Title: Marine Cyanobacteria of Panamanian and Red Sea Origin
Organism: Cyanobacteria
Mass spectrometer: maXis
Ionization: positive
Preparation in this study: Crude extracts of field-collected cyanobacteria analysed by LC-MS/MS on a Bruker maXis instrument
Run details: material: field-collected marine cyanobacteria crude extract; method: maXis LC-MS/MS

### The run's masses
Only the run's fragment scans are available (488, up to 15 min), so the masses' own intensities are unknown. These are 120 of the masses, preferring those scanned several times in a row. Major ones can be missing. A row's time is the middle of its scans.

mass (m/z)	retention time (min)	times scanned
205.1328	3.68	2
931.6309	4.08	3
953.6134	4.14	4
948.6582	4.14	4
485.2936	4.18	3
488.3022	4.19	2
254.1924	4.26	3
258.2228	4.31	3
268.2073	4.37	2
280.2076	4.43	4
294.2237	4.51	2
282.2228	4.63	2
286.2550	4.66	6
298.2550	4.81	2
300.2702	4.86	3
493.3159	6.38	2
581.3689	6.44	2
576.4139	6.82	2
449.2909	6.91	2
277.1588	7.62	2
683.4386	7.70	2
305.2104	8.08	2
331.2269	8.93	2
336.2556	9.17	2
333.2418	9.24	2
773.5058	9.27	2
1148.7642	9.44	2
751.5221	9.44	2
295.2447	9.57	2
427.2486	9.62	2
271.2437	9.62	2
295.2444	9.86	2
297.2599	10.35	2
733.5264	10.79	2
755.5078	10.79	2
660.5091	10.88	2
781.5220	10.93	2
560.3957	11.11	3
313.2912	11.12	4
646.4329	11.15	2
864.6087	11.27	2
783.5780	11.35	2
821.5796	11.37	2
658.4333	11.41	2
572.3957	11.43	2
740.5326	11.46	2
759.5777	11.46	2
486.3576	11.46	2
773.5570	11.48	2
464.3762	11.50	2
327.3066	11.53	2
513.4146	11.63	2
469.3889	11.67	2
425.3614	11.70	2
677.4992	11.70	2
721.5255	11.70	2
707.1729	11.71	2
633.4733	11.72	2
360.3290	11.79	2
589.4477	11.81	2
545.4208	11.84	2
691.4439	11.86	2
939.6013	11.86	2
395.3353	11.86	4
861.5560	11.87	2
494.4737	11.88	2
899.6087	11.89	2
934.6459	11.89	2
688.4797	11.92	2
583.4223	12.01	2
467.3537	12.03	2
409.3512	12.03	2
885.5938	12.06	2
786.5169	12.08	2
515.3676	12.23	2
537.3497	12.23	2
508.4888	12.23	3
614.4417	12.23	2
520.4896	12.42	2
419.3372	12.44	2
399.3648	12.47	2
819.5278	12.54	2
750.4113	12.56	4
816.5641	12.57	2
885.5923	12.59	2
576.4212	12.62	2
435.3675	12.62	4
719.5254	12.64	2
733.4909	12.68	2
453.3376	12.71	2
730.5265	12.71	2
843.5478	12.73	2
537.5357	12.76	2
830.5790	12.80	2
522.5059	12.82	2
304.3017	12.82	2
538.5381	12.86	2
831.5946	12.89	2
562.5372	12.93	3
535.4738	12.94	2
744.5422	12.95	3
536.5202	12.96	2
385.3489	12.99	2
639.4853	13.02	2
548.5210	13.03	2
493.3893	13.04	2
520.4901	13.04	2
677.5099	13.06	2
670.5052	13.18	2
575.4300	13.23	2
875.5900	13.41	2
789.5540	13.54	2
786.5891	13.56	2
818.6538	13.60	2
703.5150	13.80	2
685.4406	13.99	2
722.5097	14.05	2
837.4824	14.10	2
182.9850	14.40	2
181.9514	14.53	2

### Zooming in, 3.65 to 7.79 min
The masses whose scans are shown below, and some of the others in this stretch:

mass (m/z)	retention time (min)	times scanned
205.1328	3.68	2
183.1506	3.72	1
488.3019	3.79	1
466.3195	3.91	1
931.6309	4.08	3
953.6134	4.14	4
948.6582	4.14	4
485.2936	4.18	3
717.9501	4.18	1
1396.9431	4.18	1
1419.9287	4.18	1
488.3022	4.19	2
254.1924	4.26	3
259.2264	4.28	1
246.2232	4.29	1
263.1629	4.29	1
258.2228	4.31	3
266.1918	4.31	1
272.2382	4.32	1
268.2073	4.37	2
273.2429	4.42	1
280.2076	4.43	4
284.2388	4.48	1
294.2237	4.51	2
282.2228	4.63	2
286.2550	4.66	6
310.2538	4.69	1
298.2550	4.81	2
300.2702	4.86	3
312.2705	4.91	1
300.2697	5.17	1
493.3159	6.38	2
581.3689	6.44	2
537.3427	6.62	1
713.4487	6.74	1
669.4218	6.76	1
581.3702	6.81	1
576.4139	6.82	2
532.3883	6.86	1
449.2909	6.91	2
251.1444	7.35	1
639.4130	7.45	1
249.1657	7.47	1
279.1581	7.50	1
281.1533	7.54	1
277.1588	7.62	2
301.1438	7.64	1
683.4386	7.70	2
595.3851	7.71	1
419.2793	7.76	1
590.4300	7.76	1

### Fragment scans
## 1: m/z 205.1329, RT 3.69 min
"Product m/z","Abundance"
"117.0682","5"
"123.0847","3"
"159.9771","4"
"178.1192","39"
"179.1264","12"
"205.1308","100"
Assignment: Tentative composition C10H18N2NaO+. A better scan would help confirm this. (p = 0.60).
Annotated peaks:
  m/z 205.1308 C10H18N2NaO+ (precursor)
  m/z 178.1192 C9H17NNaO+ (HCN lost)

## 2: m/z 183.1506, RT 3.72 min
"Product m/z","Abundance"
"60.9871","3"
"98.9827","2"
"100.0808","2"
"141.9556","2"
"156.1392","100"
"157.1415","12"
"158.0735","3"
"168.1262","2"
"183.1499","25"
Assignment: Likely formula C10H18N2O ([M+H]+, ion C10H19N2O+). A better scan would help confirm this. (p = 0.79).
Annotated peaks:
  m/z 183.1499 C10H19N2O+ (precursor)
  m/z 156.1392 C9H18NO+ (HCN lost)

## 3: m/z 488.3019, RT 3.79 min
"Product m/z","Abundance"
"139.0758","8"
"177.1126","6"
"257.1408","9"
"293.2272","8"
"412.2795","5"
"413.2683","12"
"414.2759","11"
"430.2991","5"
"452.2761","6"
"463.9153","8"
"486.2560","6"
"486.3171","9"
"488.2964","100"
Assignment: Tentative composition C26H43NNaO6+. A better scan would help confirm this. (p = 0.87).
Annotated peaks:
  m/z 488.2964 C26H43NNaO6+ (precursor)
  m/z 430.2991 C26H40NO4+
  m/z 139.0758 C8H11O2+

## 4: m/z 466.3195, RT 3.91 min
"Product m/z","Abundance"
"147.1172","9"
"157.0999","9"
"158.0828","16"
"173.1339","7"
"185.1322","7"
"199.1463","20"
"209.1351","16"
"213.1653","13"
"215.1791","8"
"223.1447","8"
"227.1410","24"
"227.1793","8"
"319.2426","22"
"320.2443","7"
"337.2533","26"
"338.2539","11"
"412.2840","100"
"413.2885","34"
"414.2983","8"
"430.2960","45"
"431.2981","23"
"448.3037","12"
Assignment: [M+H]+ of C26H43NO6, probably glycocholic acid, CC(CCC(=O)NCC(=O)O)C1CCC2C3C(O)CC4CC(O)CCC4(C)C3CC(O)C12C. (p = 0.89). Likely class: Steroids and steroid derivatives.
Ranked candidates for C26H43NO6 [M+H]+:
  0.89 glycocholic acid, CC(CCC(=O)NCC(=O)O)C1CCC2C3C(O)CC4CC(O)CCC4(C)C3CC(O)C12C
  0.11 something else
Annotated peaks:
  m/z 448.3037 C26H42NO5+ (H2O lost)
  m/z 430.2960 C26H40NO4+ (2 H2O lost)
  m/z 412.2840 C26H38NO3+ (3 H2O lost)
  m/z 337.2533 C24H33O+
  m/z 319.2426 C24H31+
  m/z 227.1793 C17H23+
  m/z 227.1410 C16H19O+
  m/z 215.1791 C16H23+
  m/z 213.1653 C16H21+
  m/z 199.1463 C15H19+
  m/z 185.1322 C14H17+
  m/z 173.1339 C13H17+
  m/z 158.0828 C7H12NO3+ from *C(C)CCC(=O)NCC(=O)O
  m/z 157.0999 C12H13+
  m/z 147.1172 C11H15+

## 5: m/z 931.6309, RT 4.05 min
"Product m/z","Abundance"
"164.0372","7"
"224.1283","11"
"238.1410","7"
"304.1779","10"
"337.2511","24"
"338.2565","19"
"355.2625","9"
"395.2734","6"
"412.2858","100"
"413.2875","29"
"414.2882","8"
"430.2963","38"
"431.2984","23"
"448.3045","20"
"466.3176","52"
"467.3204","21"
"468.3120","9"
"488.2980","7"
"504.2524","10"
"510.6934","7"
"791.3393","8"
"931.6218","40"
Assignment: The ion is C52H87N2O12+. (p = 1.00). Likely class: Steroids and steroid derivatives.
Annotated peaks:
  m/z 931.6218 C52H87N2O12+ (precursor)
  m/z 504.2524 C34H34NO3+
  m/z 466.3176 C26H44NO6+
  m/z 430.2963 C26H40NO4+
  m/z 224.1283 C12H18NO3+

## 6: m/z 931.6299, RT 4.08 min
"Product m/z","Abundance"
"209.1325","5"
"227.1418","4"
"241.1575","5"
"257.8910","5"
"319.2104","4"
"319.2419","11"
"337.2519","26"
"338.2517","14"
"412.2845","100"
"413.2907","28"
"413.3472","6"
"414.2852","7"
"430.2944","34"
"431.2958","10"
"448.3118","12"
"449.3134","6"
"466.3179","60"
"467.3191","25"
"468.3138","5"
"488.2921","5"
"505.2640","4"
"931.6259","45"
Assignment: The ion is C52H87N2O12+. (p = 1.00). Likely class: Steroids and steroid derivatives.
Annotated peaks:
  m/z 931.6259 C52H87N2O12+ (precursor)
  m/z 488.2921 C35H38NO+
  m/z 466.3179 C26H44NO6+
  m/z 430.2944 C26H40NO4+
  m/z 414.2852 C22H40NO6+
  m/z 412.2845 C26H38NO3+
  m/z 319.2104 C16H31O6+
  m/z 209.1325 C16H17+

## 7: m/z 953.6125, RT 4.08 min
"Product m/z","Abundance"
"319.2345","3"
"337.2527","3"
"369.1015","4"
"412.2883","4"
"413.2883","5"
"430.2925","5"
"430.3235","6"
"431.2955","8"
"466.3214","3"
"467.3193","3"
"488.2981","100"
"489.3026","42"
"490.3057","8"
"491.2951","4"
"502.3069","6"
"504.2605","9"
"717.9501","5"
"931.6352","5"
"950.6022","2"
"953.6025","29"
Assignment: The ion is C52H86N2NaO12+. (p = 1.00)

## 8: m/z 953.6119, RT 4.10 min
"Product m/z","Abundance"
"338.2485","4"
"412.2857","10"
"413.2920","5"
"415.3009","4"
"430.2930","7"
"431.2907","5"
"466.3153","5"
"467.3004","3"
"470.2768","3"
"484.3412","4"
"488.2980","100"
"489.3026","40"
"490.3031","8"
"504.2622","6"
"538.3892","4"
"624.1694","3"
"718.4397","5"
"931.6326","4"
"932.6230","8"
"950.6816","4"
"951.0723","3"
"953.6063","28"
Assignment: The ion is C52H86N2NaO12+. (p = 1.00)

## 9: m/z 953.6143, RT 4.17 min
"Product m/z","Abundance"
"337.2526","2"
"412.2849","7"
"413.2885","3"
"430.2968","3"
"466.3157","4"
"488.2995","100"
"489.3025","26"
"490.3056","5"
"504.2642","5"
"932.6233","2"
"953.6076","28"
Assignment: The ion is C52H86N2NaO12+. (p = 1.00) Likely class: Steroids and steroid derivatives.

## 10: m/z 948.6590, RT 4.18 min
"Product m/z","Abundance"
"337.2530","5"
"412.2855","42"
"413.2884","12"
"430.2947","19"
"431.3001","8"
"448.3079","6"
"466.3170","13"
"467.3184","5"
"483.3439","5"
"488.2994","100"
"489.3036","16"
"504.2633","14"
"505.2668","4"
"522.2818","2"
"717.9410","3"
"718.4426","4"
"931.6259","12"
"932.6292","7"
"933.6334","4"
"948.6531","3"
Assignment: Tentative composition C52H90N3O12+. This ion alone may not settle the call. (p = 0.66).
Annotated peaks:
  m/z 948.6531 C52H90N3O12+ (precursor)
  m/z 932.6292 C51H86N3O12+ (CH4 lost)
  m/z 931.6259 C52H87N2O12+ (NH3 lost)
  m/z 448.3079 C26H42NO5+
  m/z 337.2530 C24H33O+

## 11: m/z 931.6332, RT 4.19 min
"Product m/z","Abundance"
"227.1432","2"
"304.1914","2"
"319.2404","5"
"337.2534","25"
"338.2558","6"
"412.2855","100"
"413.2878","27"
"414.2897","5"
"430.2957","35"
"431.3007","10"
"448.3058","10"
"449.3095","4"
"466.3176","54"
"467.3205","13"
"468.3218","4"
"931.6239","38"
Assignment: The ion is C52H87N2O12+. (p = 1.00). Likely class: Steroids and steroid derivatives.
Annotated peaks:
  m/z 931.6239 C52H87N2O12+ (precursor)
  m/z 466.3176 C26H44NO6+
  m/z 448.3058 C26H42NO5+
  m/z 430.2957 C26H40NO4+
  m/z 412.2855 C26H38NO3+
  m/z 337.2534 C24H33O+

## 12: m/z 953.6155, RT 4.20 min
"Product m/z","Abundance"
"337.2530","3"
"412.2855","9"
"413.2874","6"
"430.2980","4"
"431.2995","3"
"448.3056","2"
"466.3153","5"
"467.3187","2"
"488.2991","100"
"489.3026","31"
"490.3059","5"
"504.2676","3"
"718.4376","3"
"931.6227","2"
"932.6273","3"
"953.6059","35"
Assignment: The ion is C52H86N2NaO12+. (p = 1.00)

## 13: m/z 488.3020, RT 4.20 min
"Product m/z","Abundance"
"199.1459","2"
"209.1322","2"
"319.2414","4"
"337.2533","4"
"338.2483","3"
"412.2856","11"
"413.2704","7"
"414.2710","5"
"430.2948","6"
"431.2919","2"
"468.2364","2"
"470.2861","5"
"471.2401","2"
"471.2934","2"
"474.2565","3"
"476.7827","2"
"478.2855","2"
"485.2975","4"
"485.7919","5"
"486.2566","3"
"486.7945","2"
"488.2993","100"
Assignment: Likely glycocholic acid, CC(CCC(=O)NCC(=O)O)C1CCC2C3C(O)CC4CC(O)CCC4(C)C3CC(O)C12C or a close isomer (C26H43NO6, [M+Na]+). (p = 0.89). Likely class: Steroids and steroid derivatives.
Ranked candidates for C26H43NO6 [M+Na]+:
  0.27 glycocholic acid, CC(CCC(=O)NCC(=O)O)C1CCC2C3C(O)CC4CC(O)CCC4(C)C3CC(O)C12C
  0.07 CC(CCC(=O)NCC(=O)O)C1CCC2C3(O)CCC4CC(O)CCC4(C)C3CC(O)C12C
  0.66 something else
Annotated peaks:
  m/z 488.2993 C26H43NNaO6+ (precursor)
  m/z 470.2861 C26H41NNaO5+ (H2O lost)

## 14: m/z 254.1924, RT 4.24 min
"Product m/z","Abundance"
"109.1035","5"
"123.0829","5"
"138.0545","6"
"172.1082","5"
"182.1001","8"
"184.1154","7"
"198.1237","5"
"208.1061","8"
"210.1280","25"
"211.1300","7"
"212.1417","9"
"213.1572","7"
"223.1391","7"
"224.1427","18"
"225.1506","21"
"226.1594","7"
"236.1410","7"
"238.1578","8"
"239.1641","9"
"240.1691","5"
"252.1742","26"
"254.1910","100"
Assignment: Tentative composition C18H24N+.

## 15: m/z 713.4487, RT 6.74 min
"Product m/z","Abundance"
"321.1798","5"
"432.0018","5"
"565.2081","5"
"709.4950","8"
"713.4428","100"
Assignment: Tentative composition C36H66NaO12+. This ion alone may not settle the call.

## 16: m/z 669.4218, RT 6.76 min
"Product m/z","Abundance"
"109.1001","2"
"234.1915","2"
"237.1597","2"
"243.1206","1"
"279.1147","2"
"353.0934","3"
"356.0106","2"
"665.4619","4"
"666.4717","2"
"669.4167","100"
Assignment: Tentative composition C34H62NaO11+. This ion alone may not settle the call.

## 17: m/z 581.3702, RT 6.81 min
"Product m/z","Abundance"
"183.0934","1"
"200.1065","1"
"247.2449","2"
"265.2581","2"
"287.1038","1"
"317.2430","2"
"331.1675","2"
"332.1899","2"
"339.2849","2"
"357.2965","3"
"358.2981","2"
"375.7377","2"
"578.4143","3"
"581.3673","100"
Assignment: Tentative composition C30H54NaO9+. A better scan would help confirm this.

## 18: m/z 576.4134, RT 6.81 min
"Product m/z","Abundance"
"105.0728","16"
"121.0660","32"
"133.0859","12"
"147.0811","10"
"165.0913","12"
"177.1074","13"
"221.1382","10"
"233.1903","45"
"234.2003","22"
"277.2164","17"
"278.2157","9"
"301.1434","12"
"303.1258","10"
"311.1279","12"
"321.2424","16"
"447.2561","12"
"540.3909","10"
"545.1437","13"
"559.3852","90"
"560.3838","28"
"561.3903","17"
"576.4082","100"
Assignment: The ion is C30H58NO9+. (p = 1.00).
Annotated peaks:
  m/z 576.4082 C30H58NO9+ (precursor)
  m/z 560.3838 C29H54NO9+ (CH4 lost)
  m/z 559.3852 C30H55O9+ (NH3 lost)
  m/z 540.3909 C30H54NO7+ (2 H2O lost)
  m/z 447.2561 C22H39O9+ (C8H19N lost)
  m/z 301.1434 C18H21O4+
  m/z 277.2164 C18H29O2+
  m/z 233.1903 C16H25O+
  m/z 221.1382 C10H21O5+
  m/z 165.0913 C10H13O2+
  m/z 147.0811 C10H11O+
  m/z 133.0859 C6H13O3+
  m/z 121.0660 C8H9O+

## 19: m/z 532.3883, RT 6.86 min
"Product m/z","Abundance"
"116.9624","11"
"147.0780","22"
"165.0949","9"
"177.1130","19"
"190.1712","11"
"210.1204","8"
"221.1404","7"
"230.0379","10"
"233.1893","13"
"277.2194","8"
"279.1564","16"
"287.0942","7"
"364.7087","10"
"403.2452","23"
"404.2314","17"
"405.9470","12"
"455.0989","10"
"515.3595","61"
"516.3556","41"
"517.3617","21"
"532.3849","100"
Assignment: The ion is C28H54NO8+. A better scan would help confirm this. (p = 0.92).
Annotated peaks:
  m/z 532.3849 C28H54NO8+ (precursor)
  m/z 516.3556 C27H50NO8+ (CH4 lost)
  m/z 515.3595 C28H51O8+ (NH3 lost)
  m/z 404.2314 C19H34NO8+ (C9H20 lost)
  m/z 279.1564 C16H23O4+
  m/z 277.2194 C18H29O2+
  m/z 233.1893 C16H25O+

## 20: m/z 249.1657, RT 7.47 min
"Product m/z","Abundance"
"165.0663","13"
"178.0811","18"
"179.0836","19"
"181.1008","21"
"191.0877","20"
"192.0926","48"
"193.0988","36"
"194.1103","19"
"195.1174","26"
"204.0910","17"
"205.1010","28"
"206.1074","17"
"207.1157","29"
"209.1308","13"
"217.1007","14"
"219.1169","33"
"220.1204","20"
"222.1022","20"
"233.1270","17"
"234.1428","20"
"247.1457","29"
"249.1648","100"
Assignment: Tentative composition C19H21+.

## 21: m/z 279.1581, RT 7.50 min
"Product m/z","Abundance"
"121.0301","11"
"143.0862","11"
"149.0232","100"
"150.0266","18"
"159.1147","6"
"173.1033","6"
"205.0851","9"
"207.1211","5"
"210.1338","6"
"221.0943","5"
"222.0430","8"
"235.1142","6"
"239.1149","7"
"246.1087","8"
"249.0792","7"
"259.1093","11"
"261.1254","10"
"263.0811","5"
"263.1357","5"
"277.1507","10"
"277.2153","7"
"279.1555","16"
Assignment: Likely formula C16H22O4 ([M+H]+, ion C16H23O4+). (p = 0.87).
Ranked candidates for C16H22O4 [M+H]+:
  0.29 Dibutyl phthalate, CCCCOC(=O)c1ccccc1C(=O)OCCCC
  0.03 Diisobutyl phthalate, CC(C)COC(=O)c1ccccc1C(=O)OCC(C)C
  0.68 something else
Annotated peaks:
  m/z 205.0851 C12H13O3+ (C4H10O lost)
  m/z 149.0232 C8H5O3+ (C8H18O lost)
  m/z 143.0862 C11H11+ (C5H12O4 lost)
  m/z 121.0301 C7H5O2+ (C9H18O2 lost)

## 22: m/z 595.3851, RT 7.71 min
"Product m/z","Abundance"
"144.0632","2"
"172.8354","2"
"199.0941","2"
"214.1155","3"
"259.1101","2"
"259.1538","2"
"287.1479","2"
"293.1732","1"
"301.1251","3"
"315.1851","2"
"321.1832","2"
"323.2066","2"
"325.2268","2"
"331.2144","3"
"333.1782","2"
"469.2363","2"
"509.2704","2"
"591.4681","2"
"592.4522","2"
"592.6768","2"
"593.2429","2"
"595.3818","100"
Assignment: Tentatively CCCCCCCCCc1ccc(OCCOCCOCCOCCOCCOCCOCCOCCO)cc1 (C31H56O9, [M+Na]+). This ion alone may not settle the call. (p = 0.53).
Annotated peaks:
  m/z 595.3818 C31H56NaO9+ (precursor)
  m/z 509.2704 C25H42NaO9+ (C6H14 lost)
  m/z 469.2363 C22H38NaO9+ (C9H18 lost)
  m/z 331.2144 C17H31O6+
  m/z 323.2066 C15H31O7+
  m/z 199.0941 C8H16NaO4+

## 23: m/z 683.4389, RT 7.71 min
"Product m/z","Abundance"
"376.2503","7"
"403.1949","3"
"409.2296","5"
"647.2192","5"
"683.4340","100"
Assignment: Tentative composition C35H64NaO11+. This ion alone may not settle the call.

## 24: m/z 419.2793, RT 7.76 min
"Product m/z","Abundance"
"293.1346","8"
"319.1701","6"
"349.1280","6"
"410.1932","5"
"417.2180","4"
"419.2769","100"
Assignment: Tentative composition C23H40NaO5+. This ion alone may not settle the call.

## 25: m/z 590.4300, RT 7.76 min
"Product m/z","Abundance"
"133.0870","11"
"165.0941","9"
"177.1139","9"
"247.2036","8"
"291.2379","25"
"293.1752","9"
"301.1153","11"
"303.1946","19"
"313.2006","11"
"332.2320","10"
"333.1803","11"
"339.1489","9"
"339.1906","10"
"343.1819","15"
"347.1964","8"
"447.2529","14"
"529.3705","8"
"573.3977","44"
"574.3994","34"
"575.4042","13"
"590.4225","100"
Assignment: Elutes with scan 22, and the two masses fit one molecule, C31H56O9, as [M+Na]+ there and [M+NH4]+ here. The ion is then C31H60NO9+.
Annotated peaks:
  m/z 590.4225 C31H60NO9+ (precursor)
  m/z 574.3994 C30H56NO9+ (CH4 lost)
  m/z 573.3977 C31H57O9+ (NH3 lost)
  m/z 529.3705 C29H53O8+ (C2H7NO lost)
  m/z 313.2006 C17H29O5+
  m/z 303.1946 C19H27O3+
  m/z 293.1752 C17H25O4+
  m/z 247.2036 C17H27O+

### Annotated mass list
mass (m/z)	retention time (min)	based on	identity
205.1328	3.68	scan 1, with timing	probably [M+Na]+ of the molecule that gives 183.1506 (C10H18N2O)
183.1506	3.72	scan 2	probably C10H18N2O [M+H]+
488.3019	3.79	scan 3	tentatively C26H43NNaO6+
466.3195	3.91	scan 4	likely glycocholic acid, C26H43NO6 [M+H]+
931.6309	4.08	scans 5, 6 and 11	C52H87N2O12+
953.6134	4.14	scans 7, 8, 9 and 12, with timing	probably [2M+Na]+ of the molecule that gives 488.3022 (likely glycocholic acid or an isomer)
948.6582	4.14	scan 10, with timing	probably [2M+NH4]+ of the molecule that gives 488.3022 (likely glycocholic acid or an isomer)
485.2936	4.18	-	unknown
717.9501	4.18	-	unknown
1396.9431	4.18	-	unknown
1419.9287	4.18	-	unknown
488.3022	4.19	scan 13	likely glycocholic acid or an isomer, C26H43NO6 [M+Na]+
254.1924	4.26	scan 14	tentatively C18H24N+
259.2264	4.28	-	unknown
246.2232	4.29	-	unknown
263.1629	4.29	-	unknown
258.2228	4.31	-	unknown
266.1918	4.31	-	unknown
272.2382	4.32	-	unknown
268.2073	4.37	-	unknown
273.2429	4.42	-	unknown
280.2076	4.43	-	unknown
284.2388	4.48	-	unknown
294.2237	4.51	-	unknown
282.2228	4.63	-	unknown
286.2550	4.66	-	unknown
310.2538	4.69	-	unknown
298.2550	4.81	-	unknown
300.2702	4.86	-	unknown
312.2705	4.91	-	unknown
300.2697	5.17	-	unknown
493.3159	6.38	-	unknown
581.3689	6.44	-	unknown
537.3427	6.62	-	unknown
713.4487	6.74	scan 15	tentatively C36H66NaO12+
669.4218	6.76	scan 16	tentatively C34H62NaO11+
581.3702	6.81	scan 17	tentatively C30H54NaO9+
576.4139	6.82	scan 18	C30H58NO9+
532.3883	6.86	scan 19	probably C28H54NO8+
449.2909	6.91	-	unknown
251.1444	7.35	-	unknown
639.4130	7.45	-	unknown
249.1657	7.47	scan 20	tentatively C19H21+
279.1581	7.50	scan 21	probably C16H22O4 [M+H]+
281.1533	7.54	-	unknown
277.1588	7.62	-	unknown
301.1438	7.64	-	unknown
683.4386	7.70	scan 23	tentatively C35H64NaO11+
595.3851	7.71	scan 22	tentatively CCCCCCCCCc1ccc(OCCOCCOCCOCCOCCOCCOCCOCCO)cc1, C31H56O9 [M+Na]+, usually a lab contaminant
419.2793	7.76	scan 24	tentatively C23H40NaO5+
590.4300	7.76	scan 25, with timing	probably [M+NH4]+ of the molecule that gives 595.3851 (tentatively CCCCCCCCCc1ccc(OCCOCCOCCOCCOCCOCCOCCOCCO)cc1), usually a lab contaminant

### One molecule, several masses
- At 3.72 min, 2 masses probably come from one molecule, C10H18N2O: 183.1506 [M+H]+ and 205.1328 [M+Na]+.
- At 4.19 min, 3 masses probably come from one molecule, likely glycocholic acid or an isomer (C26H43NO6): 488.3022 [M+Na]+, 953.6134 [2M+Na]+ and 948.6582 [2M+NH4]+.
- At 7.71 min, 2 masses probably come from one molecule, tentatively CCCCCCCCCc1ccc(OCCOCCOCCOCCOCCOCCOCCOCCO)cc1 (C31H56O9), usually a lab contaminant: 595.3851 [M+Na]+ and 590.4300 [M+NH4]+.